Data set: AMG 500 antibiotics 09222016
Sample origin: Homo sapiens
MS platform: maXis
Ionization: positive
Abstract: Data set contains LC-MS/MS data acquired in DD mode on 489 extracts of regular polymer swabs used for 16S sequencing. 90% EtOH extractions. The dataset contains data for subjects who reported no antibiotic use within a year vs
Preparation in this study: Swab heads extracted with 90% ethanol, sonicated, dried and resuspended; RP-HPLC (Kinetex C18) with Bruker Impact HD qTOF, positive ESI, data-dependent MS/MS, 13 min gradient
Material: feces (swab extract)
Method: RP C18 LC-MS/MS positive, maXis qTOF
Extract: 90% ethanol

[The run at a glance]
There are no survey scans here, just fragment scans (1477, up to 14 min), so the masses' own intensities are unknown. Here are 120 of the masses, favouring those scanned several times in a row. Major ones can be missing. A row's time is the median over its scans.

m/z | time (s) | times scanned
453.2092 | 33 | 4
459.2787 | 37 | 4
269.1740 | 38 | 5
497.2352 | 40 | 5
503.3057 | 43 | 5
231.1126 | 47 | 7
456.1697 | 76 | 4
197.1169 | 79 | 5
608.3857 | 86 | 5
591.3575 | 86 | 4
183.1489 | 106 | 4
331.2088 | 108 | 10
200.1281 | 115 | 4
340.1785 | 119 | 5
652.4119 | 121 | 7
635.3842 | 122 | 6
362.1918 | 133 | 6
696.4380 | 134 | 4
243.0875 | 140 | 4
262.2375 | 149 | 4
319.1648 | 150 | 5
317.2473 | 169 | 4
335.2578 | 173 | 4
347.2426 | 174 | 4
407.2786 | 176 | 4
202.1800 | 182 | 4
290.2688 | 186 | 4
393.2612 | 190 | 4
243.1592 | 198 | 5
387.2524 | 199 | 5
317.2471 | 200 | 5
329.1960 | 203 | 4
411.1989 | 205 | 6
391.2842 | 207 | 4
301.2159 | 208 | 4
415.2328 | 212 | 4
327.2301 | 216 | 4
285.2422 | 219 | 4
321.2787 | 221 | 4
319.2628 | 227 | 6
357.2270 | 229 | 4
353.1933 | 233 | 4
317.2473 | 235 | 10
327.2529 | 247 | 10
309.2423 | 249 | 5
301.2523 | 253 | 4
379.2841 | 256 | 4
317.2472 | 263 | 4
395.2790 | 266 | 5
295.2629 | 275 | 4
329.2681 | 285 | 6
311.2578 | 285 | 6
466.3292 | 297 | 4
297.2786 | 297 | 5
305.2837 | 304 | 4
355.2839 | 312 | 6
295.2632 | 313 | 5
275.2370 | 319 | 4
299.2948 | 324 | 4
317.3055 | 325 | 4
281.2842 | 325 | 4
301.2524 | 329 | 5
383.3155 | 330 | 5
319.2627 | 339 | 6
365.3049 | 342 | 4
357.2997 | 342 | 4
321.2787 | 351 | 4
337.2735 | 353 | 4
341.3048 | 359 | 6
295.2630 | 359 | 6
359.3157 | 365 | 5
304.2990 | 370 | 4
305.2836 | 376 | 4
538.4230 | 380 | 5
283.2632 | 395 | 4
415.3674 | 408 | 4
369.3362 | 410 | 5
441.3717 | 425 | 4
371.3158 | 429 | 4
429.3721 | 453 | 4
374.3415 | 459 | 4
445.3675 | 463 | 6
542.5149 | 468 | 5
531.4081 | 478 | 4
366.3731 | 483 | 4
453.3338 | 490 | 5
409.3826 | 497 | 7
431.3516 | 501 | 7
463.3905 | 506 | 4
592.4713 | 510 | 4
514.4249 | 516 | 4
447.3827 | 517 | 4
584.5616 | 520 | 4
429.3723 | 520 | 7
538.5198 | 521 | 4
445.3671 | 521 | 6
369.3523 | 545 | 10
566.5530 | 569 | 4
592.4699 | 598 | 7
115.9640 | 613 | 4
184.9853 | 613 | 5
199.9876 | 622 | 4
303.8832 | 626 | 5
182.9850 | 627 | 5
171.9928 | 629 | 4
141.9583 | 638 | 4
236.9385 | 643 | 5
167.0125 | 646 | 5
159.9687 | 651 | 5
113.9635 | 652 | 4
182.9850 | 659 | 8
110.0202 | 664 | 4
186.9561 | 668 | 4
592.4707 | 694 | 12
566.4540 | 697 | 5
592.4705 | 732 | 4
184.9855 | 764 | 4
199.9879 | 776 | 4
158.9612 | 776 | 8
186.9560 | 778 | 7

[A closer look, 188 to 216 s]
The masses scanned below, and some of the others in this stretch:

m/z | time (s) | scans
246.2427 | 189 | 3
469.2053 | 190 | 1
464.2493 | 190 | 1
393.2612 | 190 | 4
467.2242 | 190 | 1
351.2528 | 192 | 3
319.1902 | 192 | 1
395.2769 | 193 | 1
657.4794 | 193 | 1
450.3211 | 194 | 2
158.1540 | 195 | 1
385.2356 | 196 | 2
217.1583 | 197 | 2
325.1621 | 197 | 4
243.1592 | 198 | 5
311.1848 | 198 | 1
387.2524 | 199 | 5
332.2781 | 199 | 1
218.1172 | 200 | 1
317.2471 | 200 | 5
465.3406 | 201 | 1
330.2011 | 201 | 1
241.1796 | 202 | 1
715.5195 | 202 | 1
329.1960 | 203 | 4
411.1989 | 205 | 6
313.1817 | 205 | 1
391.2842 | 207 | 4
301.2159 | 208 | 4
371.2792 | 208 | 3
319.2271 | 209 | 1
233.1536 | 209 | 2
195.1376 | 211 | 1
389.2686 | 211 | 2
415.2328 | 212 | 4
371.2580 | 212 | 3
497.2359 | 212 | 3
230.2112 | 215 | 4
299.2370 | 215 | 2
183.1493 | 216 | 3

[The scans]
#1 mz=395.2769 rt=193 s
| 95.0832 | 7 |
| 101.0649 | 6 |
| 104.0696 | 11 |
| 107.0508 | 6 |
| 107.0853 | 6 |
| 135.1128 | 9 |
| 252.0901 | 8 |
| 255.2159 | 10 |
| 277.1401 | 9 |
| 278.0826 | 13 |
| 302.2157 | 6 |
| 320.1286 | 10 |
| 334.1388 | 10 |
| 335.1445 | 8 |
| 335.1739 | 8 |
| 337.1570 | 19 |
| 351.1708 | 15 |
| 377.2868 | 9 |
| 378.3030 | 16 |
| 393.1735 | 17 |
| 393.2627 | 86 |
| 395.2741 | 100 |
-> By mass alone: 135.1128 C5H15N2O2+, 107.0853 C8H11+, 104.0696 C4H10NO2+.

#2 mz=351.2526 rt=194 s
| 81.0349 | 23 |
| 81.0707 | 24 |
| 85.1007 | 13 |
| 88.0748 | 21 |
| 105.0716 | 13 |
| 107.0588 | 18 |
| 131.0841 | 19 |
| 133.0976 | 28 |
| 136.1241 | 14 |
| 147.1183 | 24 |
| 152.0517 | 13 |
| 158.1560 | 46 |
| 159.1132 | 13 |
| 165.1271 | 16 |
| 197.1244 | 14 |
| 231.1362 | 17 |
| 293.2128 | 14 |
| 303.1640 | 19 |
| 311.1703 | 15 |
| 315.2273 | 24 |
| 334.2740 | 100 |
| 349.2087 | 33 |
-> Tentative composition C21H35O4+. Some main peaks are unassigned, so the spectrum may be mixed.

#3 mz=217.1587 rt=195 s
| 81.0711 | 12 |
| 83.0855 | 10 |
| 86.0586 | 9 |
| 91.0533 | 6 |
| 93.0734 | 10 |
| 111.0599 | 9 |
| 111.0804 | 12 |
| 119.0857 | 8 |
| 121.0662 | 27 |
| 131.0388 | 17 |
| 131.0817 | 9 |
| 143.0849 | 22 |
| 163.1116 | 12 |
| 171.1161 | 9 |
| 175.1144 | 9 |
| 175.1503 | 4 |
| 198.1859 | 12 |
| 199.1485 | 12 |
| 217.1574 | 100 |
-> Ion formula C15H21O+; adduct and structure open.

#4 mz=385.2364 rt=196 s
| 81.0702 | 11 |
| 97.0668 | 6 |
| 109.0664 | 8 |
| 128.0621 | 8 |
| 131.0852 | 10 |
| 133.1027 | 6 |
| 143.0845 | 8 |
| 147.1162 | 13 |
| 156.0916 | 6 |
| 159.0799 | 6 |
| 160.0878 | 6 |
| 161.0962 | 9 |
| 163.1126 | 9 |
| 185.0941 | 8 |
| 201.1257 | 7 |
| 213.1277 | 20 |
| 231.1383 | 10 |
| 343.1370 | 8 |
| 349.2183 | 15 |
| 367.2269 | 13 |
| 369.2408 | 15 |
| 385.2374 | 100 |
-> Ion formula C24H33O4+; adduct and structure open.

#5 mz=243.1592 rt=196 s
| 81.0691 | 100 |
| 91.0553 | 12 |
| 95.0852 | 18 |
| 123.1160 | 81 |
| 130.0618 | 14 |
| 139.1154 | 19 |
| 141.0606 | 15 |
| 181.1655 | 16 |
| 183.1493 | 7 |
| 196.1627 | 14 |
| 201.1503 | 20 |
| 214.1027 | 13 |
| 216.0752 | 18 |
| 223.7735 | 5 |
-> Tentative composition C13H23O4+.
Assigned peaks:
  123.1160 C9H15+
  95.0852 C7H11+
  81.0691 C6H9+

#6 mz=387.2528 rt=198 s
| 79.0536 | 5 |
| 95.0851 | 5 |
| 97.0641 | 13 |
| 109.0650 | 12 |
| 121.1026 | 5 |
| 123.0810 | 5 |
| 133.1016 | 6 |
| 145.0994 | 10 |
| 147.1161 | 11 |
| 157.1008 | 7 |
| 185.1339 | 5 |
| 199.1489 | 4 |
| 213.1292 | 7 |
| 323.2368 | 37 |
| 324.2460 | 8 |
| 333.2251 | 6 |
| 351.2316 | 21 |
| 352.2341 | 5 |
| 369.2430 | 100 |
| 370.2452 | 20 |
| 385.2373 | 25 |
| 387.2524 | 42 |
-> Ion formula C24H35O4+; adduct and structure open.
Assigned peaks:
  387.2524 C24H35O4+ (precursor)
  369.2430 C24H33O3+
  351.2316 C24H31O2+
  323.2368 C23H31O+
  157.1008 C12H13+
  147.1161 C11H15+
  133.1016 C10H13+
  123.0810 C8H11O+
  109.0650 C7H9O+
  97.0641 C6H9O+
  95.0851 C7H11+
  79.0536 C6H7+

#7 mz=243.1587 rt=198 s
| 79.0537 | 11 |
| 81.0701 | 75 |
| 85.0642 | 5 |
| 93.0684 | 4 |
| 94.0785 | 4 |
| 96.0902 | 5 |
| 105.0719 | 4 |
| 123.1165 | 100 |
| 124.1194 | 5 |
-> Ion C13H23O4+, likely [M+H]+ of C13H22O4; structure open.
Assigned peaks:
  123.1165 C9H15+
  85.0642 C5H9O+
  81.0701 C6H9+
  79.0537 C6H7+

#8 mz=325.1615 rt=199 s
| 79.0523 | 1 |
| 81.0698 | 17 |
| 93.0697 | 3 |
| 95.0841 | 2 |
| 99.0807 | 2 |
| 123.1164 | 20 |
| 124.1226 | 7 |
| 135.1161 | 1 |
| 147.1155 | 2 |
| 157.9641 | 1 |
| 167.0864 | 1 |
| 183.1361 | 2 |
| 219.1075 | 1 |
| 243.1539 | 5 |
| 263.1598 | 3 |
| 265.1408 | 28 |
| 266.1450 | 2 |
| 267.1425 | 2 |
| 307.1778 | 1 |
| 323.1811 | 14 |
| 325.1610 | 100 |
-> Ion C15H26NaO6+, likely [M+Na]+ of C15H26O6; structure open.
Chance of each structure for C15H26O6 [M+Na]+:
  2,2-bis(acetyloxymethyl)heptyl acetate, CCCCCC(COC(C)=O)(COC(C)=O)COC(C)=O (0.08)
  (3,6-diacetyloxy-2,4-dimethylheptyl) acetate, CC(=O)OCC(C)C(OC(C)=O)C(C)CC(C)OC(C)=O (0.08)
  other (0.84)
Assigned peaks:
  325.1610 C15H26NaO6+ (precursor)
  265.1408 C13H22NaO4+
  183.1361 C9H20NaO2+
  135.1161 C10H15+
  123.1164 C9H15+
  99.0807 C6H11O+
  93.0697 C7H9+
  81.0698 C6H9+

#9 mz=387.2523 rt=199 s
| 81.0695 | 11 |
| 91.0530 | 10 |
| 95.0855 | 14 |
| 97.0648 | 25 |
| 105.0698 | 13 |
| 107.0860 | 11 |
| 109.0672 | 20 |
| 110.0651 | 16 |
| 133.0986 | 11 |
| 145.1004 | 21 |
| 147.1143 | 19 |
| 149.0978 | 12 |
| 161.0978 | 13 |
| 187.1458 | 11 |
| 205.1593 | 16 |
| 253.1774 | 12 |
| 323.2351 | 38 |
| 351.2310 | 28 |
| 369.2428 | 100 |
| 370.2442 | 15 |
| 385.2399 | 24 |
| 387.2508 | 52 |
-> Ion formula C24H35O4+; adduct and structure open.
Chance of each structure for C24H34O4 [M+H]+:
  Bufalin, CC12CCC(O)CC1CCC1C2CCC2(C)C(c3ccc(=O)oc3)CCC12O (0.26)
  12alpha-hydroxy-3-oxochola-4,6-dien-24-oate, CC(CCC(=O)O)C1CCC2C3C=CC4=CC(=O)CCC4(C)C3CC(O)C12C (0.12)
  CC12CCC(O)CC1CCC1C2CCC2(C)C3CCC12OC=C3C=CC(=O)O (0.08)
  3,12-Dioxochol-4-en-24-oic Acid, CC(CCC(=O)O)C1CCC2C3CCC4=CC(=O)CCC4(C)C3CC(=O)C12C (0.07)
  other (0.47)
Assigned peaks:
  387.2508 C24H35O4+ (precursor)
  369.2428 C24H33O3+
  351.2310 C24H31O2+
  323.2351 C23H31O+
  205.1593 C14H21O+
  145.1004 C11H13+
  107.0860 C8H11+
  105.0698 C8H9+
  97.0648 C6H9O+
  95.0855 C7H11+
  81.0695 C6H9+

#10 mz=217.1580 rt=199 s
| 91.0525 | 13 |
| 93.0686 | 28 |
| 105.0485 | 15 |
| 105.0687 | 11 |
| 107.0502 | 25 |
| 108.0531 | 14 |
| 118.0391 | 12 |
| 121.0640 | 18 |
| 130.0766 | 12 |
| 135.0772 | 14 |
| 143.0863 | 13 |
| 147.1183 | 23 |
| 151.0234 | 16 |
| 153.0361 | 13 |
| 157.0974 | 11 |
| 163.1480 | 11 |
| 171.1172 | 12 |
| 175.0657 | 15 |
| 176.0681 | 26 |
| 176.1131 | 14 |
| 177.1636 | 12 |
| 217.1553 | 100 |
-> By mass alone: 171.1172 C13H15+, 163.1480 C12H19+.

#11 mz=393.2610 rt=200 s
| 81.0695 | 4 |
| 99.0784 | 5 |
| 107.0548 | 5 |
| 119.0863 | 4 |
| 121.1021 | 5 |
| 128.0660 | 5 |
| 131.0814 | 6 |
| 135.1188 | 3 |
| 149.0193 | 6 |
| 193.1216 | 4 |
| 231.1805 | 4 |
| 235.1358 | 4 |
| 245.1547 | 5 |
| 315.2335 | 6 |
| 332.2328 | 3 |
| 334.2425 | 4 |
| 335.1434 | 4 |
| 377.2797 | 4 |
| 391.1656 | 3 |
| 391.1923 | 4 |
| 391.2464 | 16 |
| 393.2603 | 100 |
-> Tentative composition C21H38NaO5+. The call may need more than this one scan.

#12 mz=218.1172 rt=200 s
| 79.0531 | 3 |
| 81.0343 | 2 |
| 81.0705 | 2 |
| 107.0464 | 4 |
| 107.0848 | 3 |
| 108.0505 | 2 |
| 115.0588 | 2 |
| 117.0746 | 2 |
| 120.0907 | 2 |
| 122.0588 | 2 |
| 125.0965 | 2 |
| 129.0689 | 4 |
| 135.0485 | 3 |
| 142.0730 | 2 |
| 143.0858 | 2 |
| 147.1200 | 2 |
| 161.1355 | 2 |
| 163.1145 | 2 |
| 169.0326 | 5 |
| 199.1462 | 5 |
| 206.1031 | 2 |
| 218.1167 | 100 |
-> Tentative composition C13H16NO2+.

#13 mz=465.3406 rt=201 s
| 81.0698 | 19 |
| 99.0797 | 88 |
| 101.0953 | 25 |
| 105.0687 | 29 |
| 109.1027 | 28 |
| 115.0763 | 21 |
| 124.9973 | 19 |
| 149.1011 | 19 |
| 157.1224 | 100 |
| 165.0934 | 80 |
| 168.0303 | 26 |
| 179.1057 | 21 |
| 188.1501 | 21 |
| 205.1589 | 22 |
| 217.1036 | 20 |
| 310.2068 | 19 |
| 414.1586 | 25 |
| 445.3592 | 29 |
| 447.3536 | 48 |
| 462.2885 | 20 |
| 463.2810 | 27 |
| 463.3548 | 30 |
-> By mass alone: 157.1224 C9H17O2+, 81.0698 C6H9+.

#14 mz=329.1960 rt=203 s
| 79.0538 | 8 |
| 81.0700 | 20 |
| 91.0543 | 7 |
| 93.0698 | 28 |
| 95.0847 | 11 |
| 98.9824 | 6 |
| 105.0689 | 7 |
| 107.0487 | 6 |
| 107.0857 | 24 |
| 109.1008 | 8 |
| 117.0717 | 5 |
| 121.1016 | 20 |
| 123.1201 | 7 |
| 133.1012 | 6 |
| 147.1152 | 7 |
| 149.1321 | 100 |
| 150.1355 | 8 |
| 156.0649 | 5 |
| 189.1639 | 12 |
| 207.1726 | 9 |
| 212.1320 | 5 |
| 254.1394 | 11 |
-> Ion C17H29O6+, likely [M+H]+ of C17H28O6; structure open.
Assigned peaks:
  189.1639 C14H21+
  149.1321 C11H17+
  133.1012 C10H13+
  121.1016 C9H13+
  109.1008 C8H13+
  107.0857 C8H11+
  107.0487 C7H7O+
  105.0689 C8H9+
  95.0847 C7H11+
  93.0698 C7H9+
  91.0543 C7H7+
  81.0700 C6H9+
  79.0538 C6H7+

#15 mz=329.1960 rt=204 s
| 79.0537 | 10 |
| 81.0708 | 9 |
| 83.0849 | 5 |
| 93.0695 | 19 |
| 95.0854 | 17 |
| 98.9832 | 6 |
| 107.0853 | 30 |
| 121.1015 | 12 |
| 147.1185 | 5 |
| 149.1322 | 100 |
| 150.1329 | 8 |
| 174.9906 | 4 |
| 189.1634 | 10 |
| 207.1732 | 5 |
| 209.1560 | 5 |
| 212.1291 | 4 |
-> Ion C17H29O6+, likely [M+H]+ of C17H28O6; structure open.
Assigned peaks:
  207.1732 C14H23O+
  189.1634 C14H21+
  149.1322 C11H17+
  121.1015 C9H13+
  107.0853 C8H11+
  95.0854 C7H11+
  93.0695 C7H9+
  83.0849 C6H11+
  79.0537 C6H7+

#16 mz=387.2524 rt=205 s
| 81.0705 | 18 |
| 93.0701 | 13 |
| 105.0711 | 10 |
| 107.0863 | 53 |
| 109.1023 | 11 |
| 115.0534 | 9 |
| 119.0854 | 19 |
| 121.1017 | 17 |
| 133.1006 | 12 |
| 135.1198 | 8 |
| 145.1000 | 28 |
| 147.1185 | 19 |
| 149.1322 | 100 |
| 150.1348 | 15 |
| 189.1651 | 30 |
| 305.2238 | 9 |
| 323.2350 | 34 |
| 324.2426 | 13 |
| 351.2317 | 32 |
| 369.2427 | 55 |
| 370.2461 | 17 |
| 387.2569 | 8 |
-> Ion formula C24H35O4+; adduct and structure open.
Assigned peaks:
  387.2569 C24H35O4+ (precursor)
  369.2427 C24H33O3+
  351.2317 C24H31O2+
  324.2426 C23H32O+•
  323.2350 C23H31O+
  149.1322 C11H17+
  145.1000 C11H13+
  133.1006 C10H13+
  121.1017 C9H13+
  119.0854 C9H11+
  115.0534 C9H7+
  107.0863 C8H11+
  93.0701 C7H9+
  81.0705 C6H9+

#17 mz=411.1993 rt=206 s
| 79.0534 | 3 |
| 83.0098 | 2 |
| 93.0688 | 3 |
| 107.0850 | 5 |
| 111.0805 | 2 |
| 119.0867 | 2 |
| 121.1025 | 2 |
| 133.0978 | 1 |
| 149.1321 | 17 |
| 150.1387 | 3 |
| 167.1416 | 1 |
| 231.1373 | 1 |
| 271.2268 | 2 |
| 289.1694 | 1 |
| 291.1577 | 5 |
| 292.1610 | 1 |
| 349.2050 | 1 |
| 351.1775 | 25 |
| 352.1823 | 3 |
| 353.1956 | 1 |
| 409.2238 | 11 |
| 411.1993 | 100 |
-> Ion C19H32NaO8+, likely [M+Na]+ of C19H32O8; structure open. Likely class: Carboxylic acids and derivatives.
Assigned peaks:
  411.1993 C19H32NaO8+ (precursor)
  353.1956 C19H29O6+
  351.1775 C17H28NaO6+
  271.2268 C16H31O3+
  149.1321 C11H17+
  111.0805 C7H11O+
  107.0850 C8H11+
  93.0688 C7H9+
  83.0098 C2H4NaO2+
  79.0534 C6H7+

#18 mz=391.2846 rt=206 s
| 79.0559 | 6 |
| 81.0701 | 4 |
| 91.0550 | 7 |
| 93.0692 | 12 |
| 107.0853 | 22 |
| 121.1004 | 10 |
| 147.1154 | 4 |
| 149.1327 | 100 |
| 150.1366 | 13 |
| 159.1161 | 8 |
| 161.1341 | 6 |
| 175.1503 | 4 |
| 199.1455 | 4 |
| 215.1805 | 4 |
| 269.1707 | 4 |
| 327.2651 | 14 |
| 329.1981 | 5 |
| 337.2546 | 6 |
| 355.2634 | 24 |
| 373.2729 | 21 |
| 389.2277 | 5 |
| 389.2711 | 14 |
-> Ion C24H39O4+, likely [M+H]+ of C24H38O4; structure open. Likely class: Steroids and steroid derivatives.
Chance of each structure for C24H38O4 [M+H]+:
  12-Ketolithocholic acid, CC(CCC(=O)O)C1CCC2C3CCC4CC(O)CCC4(C)C3CC(=O)C12C (0.20)
  3beta-Hydroxy-11-oxo-5beta-cholan-24-oic Acid, CC(CCC(=O)O)C1CCC2C3CCC4CC(O)CCC4(C)C3C(=O)CC12C (0.06)
  3a,7k-chenodeoxy-cholic-acid, CC(CCC(=O)O)C1CCC2C3C(=O)CC4CC(O)CCC4(C)C3CCC12C (0.06)
  7beta-Hydroxy-12-oxo-5beta-cholan-24-oic Acid, CC(CCC(=O)O)C1CCC2C3C(O)CC4CCCCC4(C)C3CC(=O)C12C (0.03)
  other (0.65)
Assigned peaks:
  373.2729 C24H37O3+
  355.2634 C24H35O2+
  159.1161 C12H15+
  149.1327 C11H17+
  121.1004 C9H13+
  107.0853 C8H11+
  93.0692 C7H9+
  91.0550 C7H7+
  81.0701 C6H9+

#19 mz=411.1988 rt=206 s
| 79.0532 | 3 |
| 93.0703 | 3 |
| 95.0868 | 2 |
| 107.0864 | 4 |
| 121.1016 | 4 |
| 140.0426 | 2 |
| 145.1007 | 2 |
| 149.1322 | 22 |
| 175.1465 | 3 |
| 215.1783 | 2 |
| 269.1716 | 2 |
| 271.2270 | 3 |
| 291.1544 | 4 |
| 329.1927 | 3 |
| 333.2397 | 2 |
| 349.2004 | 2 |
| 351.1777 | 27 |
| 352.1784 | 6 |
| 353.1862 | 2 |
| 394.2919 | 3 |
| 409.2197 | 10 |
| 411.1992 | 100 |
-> Ion C19H32NaO8+, likely [M+Na]+ of C19H32O8; structure open. Likely class: Carboxylic acids and derivatives.
Assigned peaks:
  411.1992 C19H32NaO8+ (precursor)
  351.1777 C17H28NaO6+
  329.1927 C15H30NaO6+
  271.2270 C16H31O3+
  269.1716 C13H26NaO4+
  215.1783 C16H23+
  149.1322 C11H17+
  145.1007 C11H13+
  121.1016 C9H13+
  93.0703 C7H9+
  79.0532 C6H7+

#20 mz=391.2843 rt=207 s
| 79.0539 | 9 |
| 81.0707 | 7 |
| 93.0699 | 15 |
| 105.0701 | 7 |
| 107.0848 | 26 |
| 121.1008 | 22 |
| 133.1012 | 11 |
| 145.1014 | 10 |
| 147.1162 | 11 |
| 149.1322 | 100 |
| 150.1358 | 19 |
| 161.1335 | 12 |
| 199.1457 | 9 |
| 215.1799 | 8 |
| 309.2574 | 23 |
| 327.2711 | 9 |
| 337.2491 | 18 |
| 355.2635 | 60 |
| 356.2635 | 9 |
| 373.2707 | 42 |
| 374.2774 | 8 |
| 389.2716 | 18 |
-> Ion C24H39O4+, likely [M+H]+ of C24H38O4; structure open. Likely class: Steroids and steroid derivatives.
Chance of each structure for C24H38O4 [M+H]+:
  12-Ketolithocholic acid, CC(CCC(=O)O)C1CCC2C3CCC4CC(O)CCC4(C)C3CC(=O)C12C (0.20)
  3beta-Hydroxy-11-oxo-5beta-cholan-24-oic Acid, CC(CCC(=O)O)C1CCC2C3CCC4CC(O)CCC4(C)C3C(=O)CC12C (0.06)
  3a,7k-chenodeoxy-cholic-acid, CC(CCC(=O)O)C1CCC2C3C(=O)CC4CC(O)CCC4(C)C3CCC12C (0.06)
  7beta-Hydroxy-12-oxo-5beta-cholan-24-oic Acid, CC(CCC(=O)O)C1CCC2C3C(O)CC4CCCCC4(C)C3CC(=O)C12C (0.03)
  other (0.65)
Assigned peaks:
  355.2635 C24H35O2+
  309.2574 C23H33+
  215.1799 C16H23+
  149.1322 C11H17+
  147.1162 C11H15+
  145.1014 C11H13+
  133.1012 C10H13+
  121.1008 C9H13+
  107.0848 C8H11+
  105.0701 C8H9+
  93.0699 C7H9+
  81.0707 C6H9+
  79.0539 C6H7+

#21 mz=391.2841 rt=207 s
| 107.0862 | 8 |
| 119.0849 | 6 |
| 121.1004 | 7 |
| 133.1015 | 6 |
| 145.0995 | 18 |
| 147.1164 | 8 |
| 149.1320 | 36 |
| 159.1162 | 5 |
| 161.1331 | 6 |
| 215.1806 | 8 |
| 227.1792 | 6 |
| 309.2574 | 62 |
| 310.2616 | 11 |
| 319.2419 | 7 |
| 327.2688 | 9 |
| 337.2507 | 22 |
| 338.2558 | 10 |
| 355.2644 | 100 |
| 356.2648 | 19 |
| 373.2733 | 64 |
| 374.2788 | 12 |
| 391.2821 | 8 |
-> [M+H]+ of 12-Ketolithocholic acid (C24H38O4); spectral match. CC(CCC(=O)O)C1CCC2C3CCC4CC(O)CCC4(C)C3CC(=O)C12C. Belongs to Steroids and steroid derivatives.
Assigned peaks:
  391.2821 C24H39O4+ (precursor)
  373.2733 C24H37O3+
  355.2644 C24H35O2+
  337.2507 C24H33O+
  327.2688 C23H35O+
  319.2419 C24H31+
  309.2574 C23H33+
  227.1792 C17H23+
  161.1331 C12H17+
  159.1162 C12H15+
  149.1320 C11H17+
  147.1164 C11H15+
  133.1015 C10H13+
  121.1004 C9H13+
  119.0849 C9H11+
  107.0862 C8H11+

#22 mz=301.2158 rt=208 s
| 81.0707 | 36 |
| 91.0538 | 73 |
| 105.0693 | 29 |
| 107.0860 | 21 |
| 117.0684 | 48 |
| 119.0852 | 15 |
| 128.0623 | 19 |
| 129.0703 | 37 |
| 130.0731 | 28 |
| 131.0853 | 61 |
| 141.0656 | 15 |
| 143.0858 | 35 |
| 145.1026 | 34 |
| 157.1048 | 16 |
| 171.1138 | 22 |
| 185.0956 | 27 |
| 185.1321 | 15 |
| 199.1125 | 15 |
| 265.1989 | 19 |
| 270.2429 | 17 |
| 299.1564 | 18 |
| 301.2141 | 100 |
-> Ion formula C20H29O2+; adduct and structure open.
Chance of each structure for C20H28O2 [M+H]+:
  Etynodiol, C#CC1(O)CCC2C3CCC4=CC(O)CCC4C3CCC21C (0.21)
  Norgesterone, C=CC1(O)CCC2C3CCC4=C(CCC(=O)C4)C3CCC21C (0.10)
  other (0.69)
Assigned peaks:
  301.2141 C20H29O2+ (precursor)
  199.1125 C14H15O+
  185.1321 C14H17+
  185.0956 C13H13O+
  143.0858 C11H11+
  131.0853 C10H11+
  129.0703 C10H9+
  128.0623 C10H8+•
  119.0852 C9H11+
  107.0860 C8H11+
  105.0693 C8H9+
  91.0538 C7H7+
  81.0707 C6H9+

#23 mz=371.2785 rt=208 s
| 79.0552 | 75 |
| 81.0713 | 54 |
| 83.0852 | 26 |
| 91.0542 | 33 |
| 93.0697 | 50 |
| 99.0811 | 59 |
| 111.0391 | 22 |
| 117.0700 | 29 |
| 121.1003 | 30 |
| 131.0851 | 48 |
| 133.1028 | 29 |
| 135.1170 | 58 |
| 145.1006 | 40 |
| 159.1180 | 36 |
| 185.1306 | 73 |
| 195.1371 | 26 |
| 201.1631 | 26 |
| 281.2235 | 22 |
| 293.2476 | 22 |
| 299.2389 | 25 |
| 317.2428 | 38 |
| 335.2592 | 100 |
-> Ion formula C21H39O5+; adduct and structure open.

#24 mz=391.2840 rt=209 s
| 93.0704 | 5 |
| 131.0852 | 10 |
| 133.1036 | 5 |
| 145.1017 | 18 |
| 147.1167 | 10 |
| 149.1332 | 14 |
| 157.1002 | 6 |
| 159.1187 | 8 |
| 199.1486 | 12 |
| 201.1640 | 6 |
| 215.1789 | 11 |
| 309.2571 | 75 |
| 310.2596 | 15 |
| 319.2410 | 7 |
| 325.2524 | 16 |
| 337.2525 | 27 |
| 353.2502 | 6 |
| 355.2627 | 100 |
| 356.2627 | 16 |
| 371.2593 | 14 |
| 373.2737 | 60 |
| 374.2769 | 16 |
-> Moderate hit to 12-Ketolithocholic acid, CC(CCC(=O)O)C1CCC2C3CCC4CC(O)CCC4(C)C3CC(=O)C12C; C24H38O4 as [M+H]+. The formula is firmer than the structure. (Lipids and lipid-like molecules / Steroids and steroid derivatives).
Assigned peaks:
  373.2737 C24H37O3+
  355.2627 C24H35O2+
  337.2525 C24H33O+
  319.2410 C24H31+
  309.2571 C23H33+
  215.1789 C16H23+
  201.1640 C15H21+
  199.1486 C15H19+
  157.1002 C12H13+
  149.1332 C11H17+
  147.1167 C11H15+
  145.1017 C11H13+
  131.0852 C10H11+
  93.0704 C7H9+

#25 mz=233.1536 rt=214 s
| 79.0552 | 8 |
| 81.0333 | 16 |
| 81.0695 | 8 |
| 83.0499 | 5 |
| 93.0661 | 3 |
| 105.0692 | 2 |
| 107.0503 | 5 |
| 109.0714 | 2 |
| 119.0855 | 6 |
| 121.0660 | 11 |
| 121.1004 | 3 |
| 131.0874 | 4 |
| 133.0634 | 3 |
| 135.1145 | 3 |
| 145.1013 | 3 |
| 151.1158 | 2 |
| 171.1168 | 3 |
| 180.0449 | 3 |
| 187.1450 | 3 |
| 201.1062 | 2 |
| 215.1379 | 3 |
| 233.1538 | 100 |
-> Ion formula C15H21O2+; adduct and structure open. This scan alone may not settle the call.

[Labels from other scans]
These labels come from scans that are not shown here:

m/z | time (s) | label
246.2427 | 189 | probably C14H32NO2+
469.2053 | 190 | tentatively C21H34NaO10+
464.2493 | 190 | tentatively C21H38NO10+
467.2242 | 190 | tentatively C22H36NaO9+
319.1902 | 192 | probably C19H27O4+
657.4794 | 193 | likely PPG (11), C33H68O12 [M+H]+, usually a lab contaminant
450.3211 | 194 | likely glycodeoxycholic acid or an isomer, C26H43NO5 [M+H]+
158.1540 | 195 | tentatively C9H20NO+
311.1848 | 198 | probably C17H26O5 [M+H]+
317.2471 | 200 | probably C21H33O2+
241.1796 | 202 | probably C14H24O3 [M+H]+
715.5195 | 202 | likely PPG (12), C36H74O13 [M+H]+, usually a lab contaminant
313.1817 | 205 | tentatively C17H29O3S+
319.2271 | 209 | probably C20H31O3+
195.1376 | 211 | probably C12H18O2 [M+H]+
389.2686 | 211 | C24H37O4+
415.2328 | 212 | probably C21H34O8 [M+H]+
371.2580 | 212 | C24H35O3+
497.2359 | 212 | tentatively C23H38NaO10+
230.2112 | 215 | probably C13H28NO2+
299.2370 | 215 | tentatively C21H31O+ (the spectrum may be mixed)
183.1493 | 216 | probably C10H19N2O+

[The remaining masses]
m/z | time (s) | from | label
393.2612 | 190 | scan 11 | tentatively C21H38NaO5+
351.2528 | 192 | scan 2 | tentatively C21H35O4+ (the spectrum may be mixed)
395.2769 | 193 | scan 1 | unknown
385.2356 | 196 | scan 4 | probably C24H33O4+
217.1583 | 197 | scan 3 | probably C15H21O+
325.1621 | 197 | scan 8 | probably C15H26O6 [M+Na]+
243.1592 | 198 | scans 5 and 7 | probably C13H22O4 [M+H]+
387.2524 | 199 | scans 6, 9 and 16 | C24H35O4+
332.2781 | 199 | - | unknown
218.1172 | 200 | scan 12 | tentatively C13H16NO2+
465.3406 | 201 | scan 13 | unknown
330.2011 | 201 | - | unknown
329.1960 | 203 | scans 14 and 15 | probably C17H28O6 [M+H]+
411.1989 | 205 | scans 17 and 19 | probably C19H32O8 [M+Na]+
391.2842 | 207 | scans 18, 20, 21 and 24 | putatively 12-Ketolithocholic acid, C24H38O4 [M+H]+
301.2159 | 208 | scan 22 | C20H29O2+
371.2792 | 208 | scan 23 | probably C21H39O5+
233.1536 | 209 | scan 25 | probably C15H21O2+